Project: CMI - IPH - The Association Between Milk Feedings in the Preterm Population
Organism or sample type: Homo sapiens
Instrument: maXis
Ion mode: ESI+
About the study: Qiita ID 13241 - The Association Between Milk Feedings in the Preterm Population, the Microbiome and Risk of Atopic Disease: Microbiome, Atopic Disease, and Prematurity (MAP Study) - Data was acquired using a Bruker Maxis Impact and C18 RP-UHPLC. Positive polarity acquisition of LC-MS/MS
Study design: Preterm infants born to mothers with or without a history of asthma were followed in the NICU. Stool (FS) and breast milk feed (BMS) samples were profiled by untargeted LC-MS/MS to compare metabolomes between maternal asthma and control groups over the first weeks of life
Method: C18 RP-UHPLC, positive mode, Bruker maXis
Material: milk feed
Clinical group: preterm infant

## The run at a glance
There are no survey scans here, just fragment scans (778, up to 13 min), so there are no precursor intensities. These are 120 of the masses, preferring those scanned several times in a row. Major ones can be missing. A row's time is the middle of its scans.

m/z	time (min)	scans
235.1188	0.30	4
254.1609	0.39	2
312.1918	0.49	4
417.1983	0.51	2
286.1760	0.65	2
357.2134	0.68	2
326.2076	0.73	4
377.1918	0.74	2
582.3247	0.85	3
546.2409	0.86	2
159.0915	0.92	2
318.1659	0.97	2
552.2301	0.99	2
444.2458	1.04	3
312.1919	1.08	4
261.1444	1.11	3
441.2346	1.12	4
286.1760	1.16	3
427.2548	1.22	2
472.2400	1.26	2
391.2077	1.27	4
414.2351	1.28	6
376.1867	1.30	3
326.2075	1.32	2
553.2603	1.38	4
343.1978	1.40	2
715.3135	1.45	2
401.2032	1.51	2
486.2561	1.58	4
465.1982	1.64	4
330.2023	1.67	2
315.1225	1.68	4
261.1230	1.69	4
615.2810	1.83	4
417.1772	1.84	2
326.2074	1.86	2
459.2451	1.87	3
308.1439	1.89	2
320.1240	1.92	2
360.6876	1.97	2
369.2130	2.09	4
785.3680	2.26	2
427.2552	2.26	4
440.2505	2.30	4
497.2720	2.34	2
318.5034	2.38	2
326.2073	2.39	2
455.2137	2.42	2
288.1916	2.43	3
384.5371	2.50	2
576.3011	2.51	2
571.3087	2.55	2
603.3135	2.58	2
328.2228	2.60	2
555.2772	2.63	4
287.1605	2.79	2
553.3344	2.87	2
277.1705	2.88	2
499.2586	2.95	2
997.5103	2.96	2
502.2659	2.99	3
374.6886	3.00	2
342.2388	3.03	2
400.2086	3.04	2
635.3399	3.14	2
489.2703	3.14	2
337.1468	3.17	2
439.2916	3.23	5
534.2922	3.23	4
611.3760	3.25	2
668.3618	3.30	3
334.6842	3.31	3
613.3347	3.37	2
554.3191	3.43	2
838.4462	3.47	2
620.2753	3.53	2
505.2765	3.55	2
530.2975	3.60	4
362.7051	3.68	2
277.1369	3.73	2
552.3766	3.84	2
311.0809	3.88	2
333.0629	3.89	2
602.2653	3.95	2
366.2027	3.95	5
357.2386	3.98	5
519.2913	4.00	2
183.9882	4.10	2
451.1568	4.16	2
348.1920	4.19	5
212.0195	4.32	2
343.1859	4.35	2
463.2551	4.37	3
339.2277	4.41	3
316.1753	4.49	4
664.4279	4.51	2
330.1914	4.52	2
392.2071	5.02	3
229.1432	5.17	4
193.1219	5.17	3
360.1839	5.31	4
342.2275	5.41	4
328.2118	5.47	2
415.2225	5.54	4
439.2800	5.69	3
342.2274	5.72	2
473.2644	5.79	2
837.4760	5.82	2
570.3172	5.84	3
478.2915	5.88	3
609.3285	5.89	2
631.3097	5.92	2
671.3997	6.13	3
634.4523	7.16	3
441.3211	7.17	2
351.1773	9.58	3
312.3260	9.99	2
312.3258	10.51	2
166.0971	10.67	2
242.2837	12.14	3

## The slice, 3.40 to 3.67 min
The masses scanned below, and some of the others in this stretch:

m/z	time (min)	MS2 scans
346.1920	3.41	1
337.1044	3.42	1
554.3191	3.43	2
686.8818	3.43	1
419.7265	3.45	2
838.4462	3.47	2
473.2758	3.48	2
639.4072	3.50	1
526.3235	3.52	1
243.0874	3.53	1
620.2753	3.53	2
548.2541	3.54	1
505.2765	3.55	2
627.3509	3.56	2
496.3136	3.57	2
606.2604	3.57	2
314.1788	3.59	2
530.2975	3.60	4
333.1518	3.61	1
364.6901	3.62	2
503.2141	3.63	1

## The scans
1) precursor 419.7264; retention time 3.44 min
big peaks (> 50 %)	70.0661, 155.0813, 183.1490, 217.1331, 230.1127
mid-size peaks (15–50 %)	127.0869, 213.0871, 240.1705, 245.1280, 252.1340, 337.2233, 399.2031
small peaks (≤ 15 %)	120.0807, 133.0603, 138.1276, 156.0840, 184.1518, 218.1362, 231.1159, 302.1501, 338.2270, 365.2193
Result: Low-mass fragments fit 155.0813 C7H11N2O2+, 138.1276 C9H16N+, 127.0869 C6H11N2O+, 120.0807 C8H10N+. No formula scored well. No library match.

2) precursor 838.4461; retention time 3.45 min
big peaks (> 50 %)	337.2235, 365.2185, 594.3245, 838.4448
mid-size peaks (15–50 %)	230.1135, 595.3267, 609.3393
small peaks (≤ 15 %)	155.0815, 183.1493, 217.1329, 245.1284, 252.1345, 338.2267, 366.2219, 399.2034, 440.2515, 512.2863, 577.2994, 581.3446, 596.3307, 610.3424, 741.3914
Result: Tentatively CCC(C)C(NC(=O)C1CCCN1C(=O)CNC(=O)C1CCCN1C(=O)C(Cc1ccccc1)NC(=O)C1CCCN1)C(=O)N1CCCC1C(=O)NC(CC(N)=O)C(=O)O or a related isomer (C41H59N9O10, [M+H]+). Estimated probability 0.52.
Peaks: 155.0815 C7H11N2O2+ | 183.1493 C10H19N2O+ | 217.1329 C13H17N2O+ | 230.1135 C9H16N3O4+ | 245.1284 C14H17N2O2+ | 252.1345 C12H18N3O3+ | 337.2235 C17H29N4O3+ | 594.3245 C27H44N7O8+ | 741.3914 C36H53N8O9+ (loss of C5H7NO) | 838.4448 C41H60N9O10+ (precursor)

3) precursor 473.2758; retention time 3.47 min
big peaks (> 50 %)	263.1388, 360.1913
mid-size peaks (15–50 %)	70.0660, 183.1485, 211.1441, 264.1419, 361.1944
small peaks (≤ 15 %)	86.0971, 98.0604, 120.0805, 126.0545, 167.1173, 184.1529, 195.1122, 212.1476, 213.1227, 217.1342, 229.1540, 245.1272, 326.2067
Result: C25H37N4O5+; most likely C25H36N4O5 as [M+H]+. No structure assigned. Estimated probability 1.00.
Candidates for C25H36N4O5 [M+H]+, with the chance of each: CCC(C)C(N)C(=O)N1CCCC1C(=O)N1CCCC1C(=O)NC(Cc1ccccc1)C(=O)O (in silico) 6% | CC(C)CC(N)C(=O)N1CCCC1C(=O)N1CCCC1C(=O)NC(Cc1ccccc1)C(=O)O (in silico) 5% | other 89%
Peaks: 70.0660 C4H8N+ | 86.0971 C5H12N+ | 98.0604 C5H8NO+ | 120.0805 C8H10N+ | 126.0545 C6H8NO2+ | 183.1485 C10H19N2O+ | 195.1122 C10H15N2O2+ | 211.1441 C11H19N2O2+ | 213.1227 C10H17N2O3+ | 217.1342 C13H17N2O+ | 229.1540 C11H21N2O3+ | 263.1388 C14H19N2O3+ | 326.2067 C16H28N3O4+ | 360.1913 C19H26N3O4+

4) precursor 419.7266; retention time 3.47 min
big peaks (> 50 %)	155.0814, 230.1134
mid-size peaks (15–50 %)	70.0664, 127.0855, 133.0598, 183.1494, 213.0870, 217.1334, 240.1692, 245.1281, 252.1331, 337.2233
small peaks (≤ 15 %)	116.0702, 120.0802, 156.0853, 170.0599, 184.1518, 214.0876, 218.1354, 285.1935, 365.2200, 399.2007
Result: Low-mass fragments fit 155.0814 C7H11N2O2+, 116.0702 C5H10NO2+. No formula scored well. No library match.

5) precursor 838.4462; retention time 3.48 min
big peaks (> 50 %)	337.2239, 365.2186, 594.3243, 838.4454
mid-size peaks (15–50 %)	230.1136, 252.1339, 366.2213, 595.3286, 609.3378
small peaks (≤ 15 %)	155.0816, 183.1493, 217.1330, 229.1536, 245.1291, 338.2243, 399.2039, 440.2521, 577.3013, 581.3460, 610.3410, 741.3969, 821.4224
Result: Tentatively CCC(C)C(NC(=O)C1CCCN1C(=O)CNC(=O)C1CCCN1C(=O)C(Cc1ccccc1)NC(=O)C1CCCN1)C(=O)N1CCCC1C(=O)NC(CC(N)=O)C(=O)O or a related isomer (C41H59N9O10, [M+H]+). Estimated probability 0.52.
Peaks: 155.0816 C7H11N2O2+ | 183.1493 C10H19N2O+ | 217.1330 C13H17N2O+ | 230.1136 C9H16N3O4+ | 245.1291 C14H17N2O2+ | 252.1339 C12H18N3O3+ | 337.2239 C17H29N4O3+ | 440.2521 C21H30N9O2+ | 594.3243 C27H44N7O8+ | 838.4454 C41H60N9O10+ (precursor)

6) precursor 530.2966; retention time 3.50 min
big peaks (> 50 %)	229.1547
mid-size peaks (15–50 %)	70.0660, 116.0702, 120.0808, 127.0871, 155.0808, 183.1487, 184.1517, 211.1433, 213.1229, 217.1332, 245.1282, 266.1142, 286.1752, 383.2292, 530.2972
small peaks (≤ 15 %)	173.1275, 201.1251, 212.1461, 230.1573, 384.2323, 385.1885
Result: C27H40N5O6+; most likely C27H39N5O6 as [M+H]+. No structure assigned. Estimated probability 0.96.
Peaks: 70.0660 C4H8N+ | 116.0702 C5H10NO2+ | 120.0808 C8H10N+ | 127.0871 C6H11N2O+ | 155.0808 C7H11N2O2+ | 173.1275 C8H17N2O2+ | 183.1487 C10H19N2O+ | 211.1433 C11H19N2O2+ | 213.1229 C10H17N2O3+ | 217.1332 C13H17N2O+ | 229.1547 C11H21N2O3+ | 245.1282 C14H17N2O2+ | 266.1142 C12H16N3O4+ | 286.1752 C13H24N3O4+ | 383.2292 C18H31N4O5+ | 530.2972 C27H40N5O6+ (precursor)

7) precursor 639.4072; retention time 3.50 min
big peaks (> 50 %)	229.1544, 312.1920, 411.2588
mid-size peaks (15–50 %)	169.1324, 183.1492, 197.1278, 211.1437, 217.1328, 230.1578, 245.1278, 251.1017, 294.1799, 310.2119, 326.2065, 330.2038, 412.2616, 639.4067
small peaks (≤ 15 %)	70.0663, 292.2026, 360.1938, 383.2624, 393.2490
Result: C31H55N6O8+; most likely C31H54N6O8 as [M+H]+. No structure assigned. Estimated probability 0.99.
Peaks: 183.1492 C10H19N2O+ | 197.1278 C10H17N2O2+ | 211.1437 C11H19N2O2+ | 217.1328 C13H17N2O+ | 229.1544 C11H21N2O3+ | 245.1278 C14H17N2O2+ | 251.1017 C12H15N2O4+ | 292.2026 C16H26N3O2+ | 294.1799 C13H22N6O2+• | 310.2119 C16H28N3O3+ | 312.1920 C15H26N3O4+ | 326.2065 C16H28N3O4+ | 360.1938 C21H28O5+• | 411.2588 C20H35N4O5+ | 639.4067 C31H55N6O8+ (precursor)

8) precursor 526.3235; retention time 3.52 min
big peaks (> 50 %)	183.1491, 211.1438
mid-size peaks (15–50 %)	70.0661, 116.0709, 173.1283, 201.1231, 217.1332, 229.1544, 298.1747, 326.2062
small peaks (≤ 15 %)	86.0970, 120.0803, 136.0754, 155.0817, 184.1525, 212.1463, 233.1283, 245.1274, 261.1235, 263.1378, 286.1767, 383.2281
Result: C25H44N5O7+; most likely C25H43N5O7 as [M+H]+. No structure assigned. Estimated probability 0.97.
Peaks: 70.0661 C4H8N+ | 86.0970 C5H12N+ | 116.0709 C5H10NO2+ | 120.0803 C8H10N+ | 136.0754 C8H10NO+ | 155.0817 C7H11N2O2+ | 173.1283 C8H17N2O2+ | 183.1491 C10H19N2O+ | 201.1231 C9H17N2O3+ | 211.1438 C11H19N2O2+ | 217.1332 C13H17N2O+ | 229.1544 C11H21N2O3+ | 233.1283 C13H17N2O2+ | 261.1235 C14H17N2O3+ | 286.1767 C13H24N3O4+ | 383.2281 C18H31N4O5+

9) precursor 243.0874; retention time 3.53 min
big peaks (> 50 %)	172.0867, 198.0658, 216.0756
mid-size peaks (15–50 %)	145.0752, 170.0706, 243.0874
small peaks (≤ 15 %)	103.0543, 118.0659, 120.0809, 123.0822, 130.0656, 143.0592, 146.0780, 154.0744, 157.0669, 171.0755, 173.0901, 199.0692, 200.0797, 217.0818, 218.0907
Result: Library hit: lumichrome; C12H10N4O2; [M+H]+; Cc1cc2nc3nc(O)nc(O)c3nc2cc1C.
Peaks: 103.0543 C8H7+ | 118.0659 C8H8N+ | 130.0656 C9H8N+ | 145.0752 C9H9N2+ (loss of C3H2N2O2) | 170.0706 C10H8N3+ (loss of C2H3NO2) | 172.0867 C10H10N3+ (loss of C2HNO2) | 198.0658 C11H8N3O+ (loss of CH3NO) | 243.0874 C12H11N4O2+ (precursor)

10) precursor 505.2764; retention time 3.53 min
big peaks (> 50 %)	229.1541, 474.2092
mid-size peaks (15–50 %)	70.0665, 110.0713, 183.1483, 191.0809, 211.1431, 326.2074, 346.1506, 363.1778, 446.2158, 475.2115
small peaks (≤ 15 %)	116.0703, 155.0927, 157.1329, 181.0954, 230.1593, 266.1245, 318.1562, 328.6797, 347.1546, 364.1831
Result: Low-mass fragments fit 155.0927 C6H11N4O+, 116.0703 C5H10NO2+, 110.0713 C5H8N3+. No formula scored well. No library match.

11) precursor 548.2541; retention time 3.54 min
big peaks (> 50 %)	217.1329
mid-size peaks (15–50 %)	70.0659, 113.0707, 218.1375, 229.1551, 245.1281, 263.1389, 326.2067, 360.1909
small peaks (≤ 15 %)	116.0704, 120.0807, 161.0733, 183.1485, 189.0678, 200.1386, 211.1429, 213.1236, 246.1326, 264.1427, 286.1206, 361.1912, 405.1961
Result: Low-mass fragments fit 120.0807 C8H10N+, 116.0704 C5H10NO2+, 113.0707 C5H9N2O+. No formula scored well. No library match.

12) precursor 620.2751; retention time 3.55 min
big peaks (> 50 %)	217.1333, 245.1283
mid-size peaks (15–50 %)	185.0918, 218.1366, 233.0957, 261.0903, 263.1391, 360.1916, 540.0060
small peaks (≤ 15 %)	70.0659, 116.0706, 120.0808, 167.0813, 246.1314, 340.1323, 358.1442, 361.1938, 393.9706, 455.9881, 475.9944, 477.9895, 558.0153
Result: C29H42N5O8S+; most likely C29H41N5O8S as [M+H]+. No structure assigned. Estimated probability 0.99. Likely class: Polypeptides.
Candidates for C29H41N5O8S [M+H]+, with the chance of each: CSCCC(NC(=O)C(N)CCC(=O)O)C(=O)N1CCCC1C(=O)NC(Cc1ccccc1)C(=O)N1CCCC1C(=O)O (in silico) 23% | other 77%
Peaks: 70.0659 C4H8N+ | 116.0706 C5H10NO2+ | 120.0808 C8H10N+ | 167.0813 C8H11N2O2+ | 185.0918 C8H13N2O3+ | 217.1333 C13H17N2O+ | 245.1283 C14H17N2O2+ | 263.1391 C14H19N2O3+

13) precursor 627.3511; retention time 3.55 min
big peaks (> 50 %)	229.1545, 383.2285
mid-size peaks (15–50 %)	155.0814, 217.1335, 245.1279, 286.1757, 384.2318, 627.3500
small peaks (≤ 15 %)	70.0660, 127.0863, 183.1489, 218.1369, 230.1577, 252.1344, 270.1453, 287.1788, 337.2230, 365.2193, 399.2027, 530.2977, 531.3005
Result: Likely Isoleucine, L-prolyl-phenylalanyl-prolylglycyl-prolyl-, CCC(C)C(NC(=O)C1CCCN1C(=O)CNC(=O)C1CCCN1C(=O)C(Cc1ccccc1)NC(=O)C1CCCN1)C(=O)O or a close isomer (C32H46N6O7, [M+H]+). Estimated probability 0.71.
Peaks: 70.0660 C4H8N+ | 127.0863 C6H11N2O+ | 155.0814 C7H11N2O2+ | 183.1489 C10H19N2O+ | 217.1335 C13H17N2O+ | 229.1545 C11H21N2O3+ | 245.1279 C14H17N2O2+ | 252.1344 C12H18N3O3+ | 270.1453 C12H20N3O4+ | 286.1757 C13H24N3O4+ | 383.2285 C18H31N4O5+ | 399.2027 C21H27N4O4+ | 530.2977 C27H40N5O6+ (loss of C5H7NO) | 627.3500 C32H47N6O7+ (precursor)

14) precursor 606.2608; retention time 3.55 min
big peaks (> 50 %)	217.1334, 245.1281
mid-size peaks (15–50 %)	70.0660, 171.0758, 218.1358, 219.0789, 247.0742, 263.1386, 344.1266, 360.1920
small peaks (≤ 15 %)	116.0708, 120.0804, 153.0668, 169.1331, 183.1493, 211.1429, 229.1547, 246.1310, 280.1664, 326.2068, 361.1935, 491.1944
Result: C28H40N5O8S+; most likely C28H39N5O8S as [M+H]+. No structure assigned. Estimated probability 0.88.
Candidates for C28H39N5O8S [M+H]+, with the chance of each: CSCCC(NC(=O)C(N)CC(=O)O)C(=O)N1CCCC1C(=O)NC(Cc1ccccc1)C(=O)N1CCCC1C(=O)O (in silico) 19% | CSCCC(N)C(=O)NC(CC(=O)O)C(=O)N1CCCC1C(=O)NC(Cc1ccccc1)C(=O)N1CCCC1C(=O)O (in silico) 3% | other 78%
Peaks: 70.0660 C4H8N+ | 116.0708 C5H10NO2+ | 120.0804 C8H10N+ | 153.0668 C7H9N2O2+ | 169.1331 C9H17N2O+ | 171.0758 C7H11N2O3+ | 183.1493 C10H19N2O+ | 217.1334 C13H17N2O+ | 229.1547 C11H21N2O3+ | 245.1281 C14H17N2O2+ | 247.0742 C9H15N2O4S+ | 263.1386 C14H19N2O3+ | 280.1664 C14H22N3O3+ | 326.2068 C16H28N3O4+ | 344.1266 C14H22N3O5S+ | 491.1944 C23H31N4O6S+

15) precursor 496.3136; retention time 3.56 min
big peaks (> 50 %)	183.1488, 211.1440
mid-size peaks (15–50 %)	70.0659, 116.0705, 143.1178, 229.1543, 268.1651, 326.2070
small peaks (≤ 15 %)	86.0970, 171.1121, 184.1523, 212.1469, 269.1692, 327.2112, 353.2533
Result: C24H42N5O6+; most likely C24H41N5O6 as [M+H]+. No structure assigned. Estimated probability 0.99.
Peaks: 70.0659 C4H8N+ | 86.0970 C5H12N+ | 116.0705 C5H10NO2+ | 143.1178 C7H15N2O+ | 171.1121 C8H15N2O2+ | 183.1488 C10H19N2O+ | 211.1440 C11H19N2O2+ | 229.1543 C11H21N2O3+ | 268.1651 C13H22N3O3+ | 326.2070 C16H28N3O4+

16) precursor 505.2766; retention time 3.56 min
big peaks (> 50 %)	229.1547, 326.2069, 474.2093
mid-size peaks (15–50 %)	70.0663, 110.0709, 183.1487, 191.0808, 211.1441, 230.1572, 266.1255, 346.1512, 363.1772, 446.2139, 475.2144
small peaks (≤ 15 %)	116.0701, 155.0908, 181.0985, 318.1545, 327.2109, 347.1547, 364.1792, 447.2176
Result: Low-mass fragments fit 116.0701 C5H10NO2+, 110.0709 C5H8N3+. No formula scored well. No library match.

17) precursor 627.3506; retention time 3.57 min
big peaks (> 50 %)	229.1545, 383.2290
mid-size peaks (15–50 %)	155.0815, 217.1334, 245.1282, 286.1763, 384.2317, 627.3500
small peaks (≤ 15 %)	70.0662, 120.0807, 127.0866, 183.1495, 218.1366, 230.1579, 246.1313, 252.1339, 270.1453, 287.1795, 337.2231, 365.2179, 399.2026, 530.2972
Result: Likely Isoleucine, L-prolyl-phenylalanyl-prolylglycyl-prolyl-, CCC(C)C(NC(=O)C1CCCN1C(=O)CNC(=O)C1CCCN1C(=O)C(Cc1ccccc1)NC(=O)C1CCCN1)C(=O)O or a close isomer (C32H46N6O7, [M+H]+). Estimated probability 0.71.
Peaks: 127.0866 C6H11N2O+ | 155.0815 C7H11N2O2+ | 183.1495 C10H19N2O+ | 217.1334 C13H17N2O+ | 229.1545 C11H21N2O3+ | 245.1282 C14H17N2O2+ | 252.1339 C12H18N3O3+ | 270.1453 C12H20N3O4+ | 286.1763 C13H24N3O4+ | 337.2231 C17H29N4O3+ | 365.2179 C18H29N4O4+ | 383.2290 C18H31N4O5+ | 399.2026 C21H27N4O4+ | 530.2972 C27H40N5O6+ (loss of C5H7NO) | 627.3500 C32H47N6O7+ (precursor)

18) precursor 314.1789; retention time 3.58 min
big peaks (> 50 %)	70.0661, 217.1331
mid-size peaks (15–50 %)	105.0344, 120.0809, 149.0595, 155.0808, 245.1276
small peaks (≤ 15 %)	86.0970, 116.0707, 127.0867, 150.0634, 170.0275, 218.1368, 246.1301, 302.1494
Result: Low-mass fragments fit 127.0867 C6H11N2O+, 120.0809 C8H10N+. No formula scored well. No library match.

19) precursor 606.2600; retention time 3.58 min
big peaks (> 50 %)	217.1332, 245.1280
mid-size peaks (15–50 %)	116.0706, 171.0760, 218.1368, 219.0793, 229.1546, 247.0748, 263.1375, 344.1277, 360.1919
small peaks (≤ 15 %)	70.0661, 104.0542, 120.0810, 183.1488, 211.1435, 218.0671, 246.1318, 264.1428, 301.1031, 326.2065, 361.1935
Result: C28H40N5O8S+; most likely C28H39N5O8S as [M+H]+. No structure assigned. Estimated probability 0.88.
Candidates for C28H39N5O8S [M+H]+, with the chance of each: CSCCC(NC(=O)C(N)CC(=O)O)C(=O)N1CCCC1C(=O)NC(Cc1ccccc1)C(=O)N1CCCC1C(=O)O (in silico) 19% | CSCCC(N)C(=O)NC(CC(=O)O)C(=O)N1CCCC1C(=O)NC(Cc1ccccc1)C(=O)N1CCCC1C(=O)O (in silico) 3% | other 78%
Peaks: 70.0661 C4H8N+ | 116.0706 C5H10NO2+ | 120.0810 C8H10N+ | 171.0760 C7H11N2O3+ | 183.1488 C10H19N2O+ | 211.1435 C11H19N2O2+ | 217.1332 C13H17N2O+ | 218.0671 C9H8N5O2+ | 219.0793 C8H15N2O3S+ | 229.1546 C11H21N2O3+ | 245.1280 C14H17N2O2+ | 263.1375 C12H17N5O2+• | 301.1031 C12H17N2O7+ | 326.2065 C16H28N3O4+ | 344.1277 C14H22N3O5S+

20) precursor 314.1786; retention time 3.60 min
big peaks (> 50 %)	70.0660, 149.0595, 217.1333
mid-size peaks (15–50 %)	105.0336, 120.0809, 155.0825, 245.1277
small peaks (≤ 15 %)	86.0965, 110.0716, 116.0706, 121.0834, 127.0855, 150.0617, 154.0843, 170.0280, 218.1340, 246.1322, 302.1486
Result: Low-mass fragments fit 120.0809 C8H10N+, 116.0706 C5H10NO2+. No formula scored well. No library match.

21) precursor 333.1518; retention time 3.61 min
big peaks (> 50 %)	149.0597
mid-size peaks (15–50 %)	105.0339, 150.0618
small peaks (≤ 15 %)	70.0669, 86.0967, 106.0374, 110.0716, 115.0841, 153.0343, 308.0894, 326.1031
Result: Low-mass fragments fit 86.0967 C5H12N+. Ranked ion formulas (unconfirmed): C19H25O3S+, score 0.09. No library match.

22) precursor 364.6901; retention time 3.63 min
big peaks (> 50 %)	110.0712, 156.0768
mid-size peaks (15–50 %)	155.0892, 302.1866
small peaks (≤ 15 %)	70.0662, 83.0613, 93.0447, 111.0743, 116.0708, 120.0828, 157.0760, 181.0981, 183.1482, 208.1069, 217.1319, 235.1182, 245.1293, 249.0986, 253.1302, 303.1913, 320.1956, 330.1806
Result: Low-mass fragments fit 156.0768 C6H10N3O2+, 116.0708 C5H10NO2+, 110.0712 C5H8N3+, 93.0447 C5H5N2+. No formula scored well. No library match.

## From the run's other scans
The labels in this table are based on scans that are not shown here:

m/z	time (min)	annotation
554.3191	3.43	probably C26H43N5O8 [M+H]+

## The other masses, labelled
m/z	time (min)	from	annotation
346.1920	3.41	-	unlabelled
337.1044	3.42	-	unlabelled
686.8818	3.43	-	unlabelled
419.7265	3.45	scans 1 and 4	unlabelled
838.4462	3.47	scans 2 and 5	tentatively CCC(C)C(NC(=O)C1CCCN1C(=O)CNC(=O)C1CCCN1C(=O)C(Cc1ccccc1)NC(=O)C1CCCN1)C(=O)N1CCCC1C(=O)NC(CC(N)=O)C(=O)O or an isomer, C41H59N9O10 [M+H]+
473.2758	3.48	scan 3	probably C25H36N4O5 [M+H]+
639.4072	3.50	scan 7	probably C31H54N6O8 [M+H]+
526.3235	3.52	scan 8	probably C25H43N5O7 [M+H]+
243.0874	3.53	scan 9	putatively lumichrome, C12H10N4O2 [M+H]+
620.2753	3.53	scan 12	probably C29H41N5O8S [M+H]+
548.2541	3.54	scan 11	unlabelled
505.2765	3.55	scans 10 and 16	unlabelled
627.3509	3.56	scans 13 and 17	likely Isoleucine, L-prolyl-phenylalanyl-prolylglycyl-prolyl- or an isomer, C32H46N6O7 [M+H]+
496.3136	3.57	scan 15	probably C24H41N5O6 [M+H]+
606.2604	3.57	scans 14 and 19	probably C28H39N5O8S [M+H]+
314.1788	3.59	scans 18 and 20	unlabelled
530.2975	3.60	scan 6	probably C27H39N5O6 [M+H]+
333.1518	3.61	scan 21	unlabelled
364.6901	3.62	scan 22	unlabelled
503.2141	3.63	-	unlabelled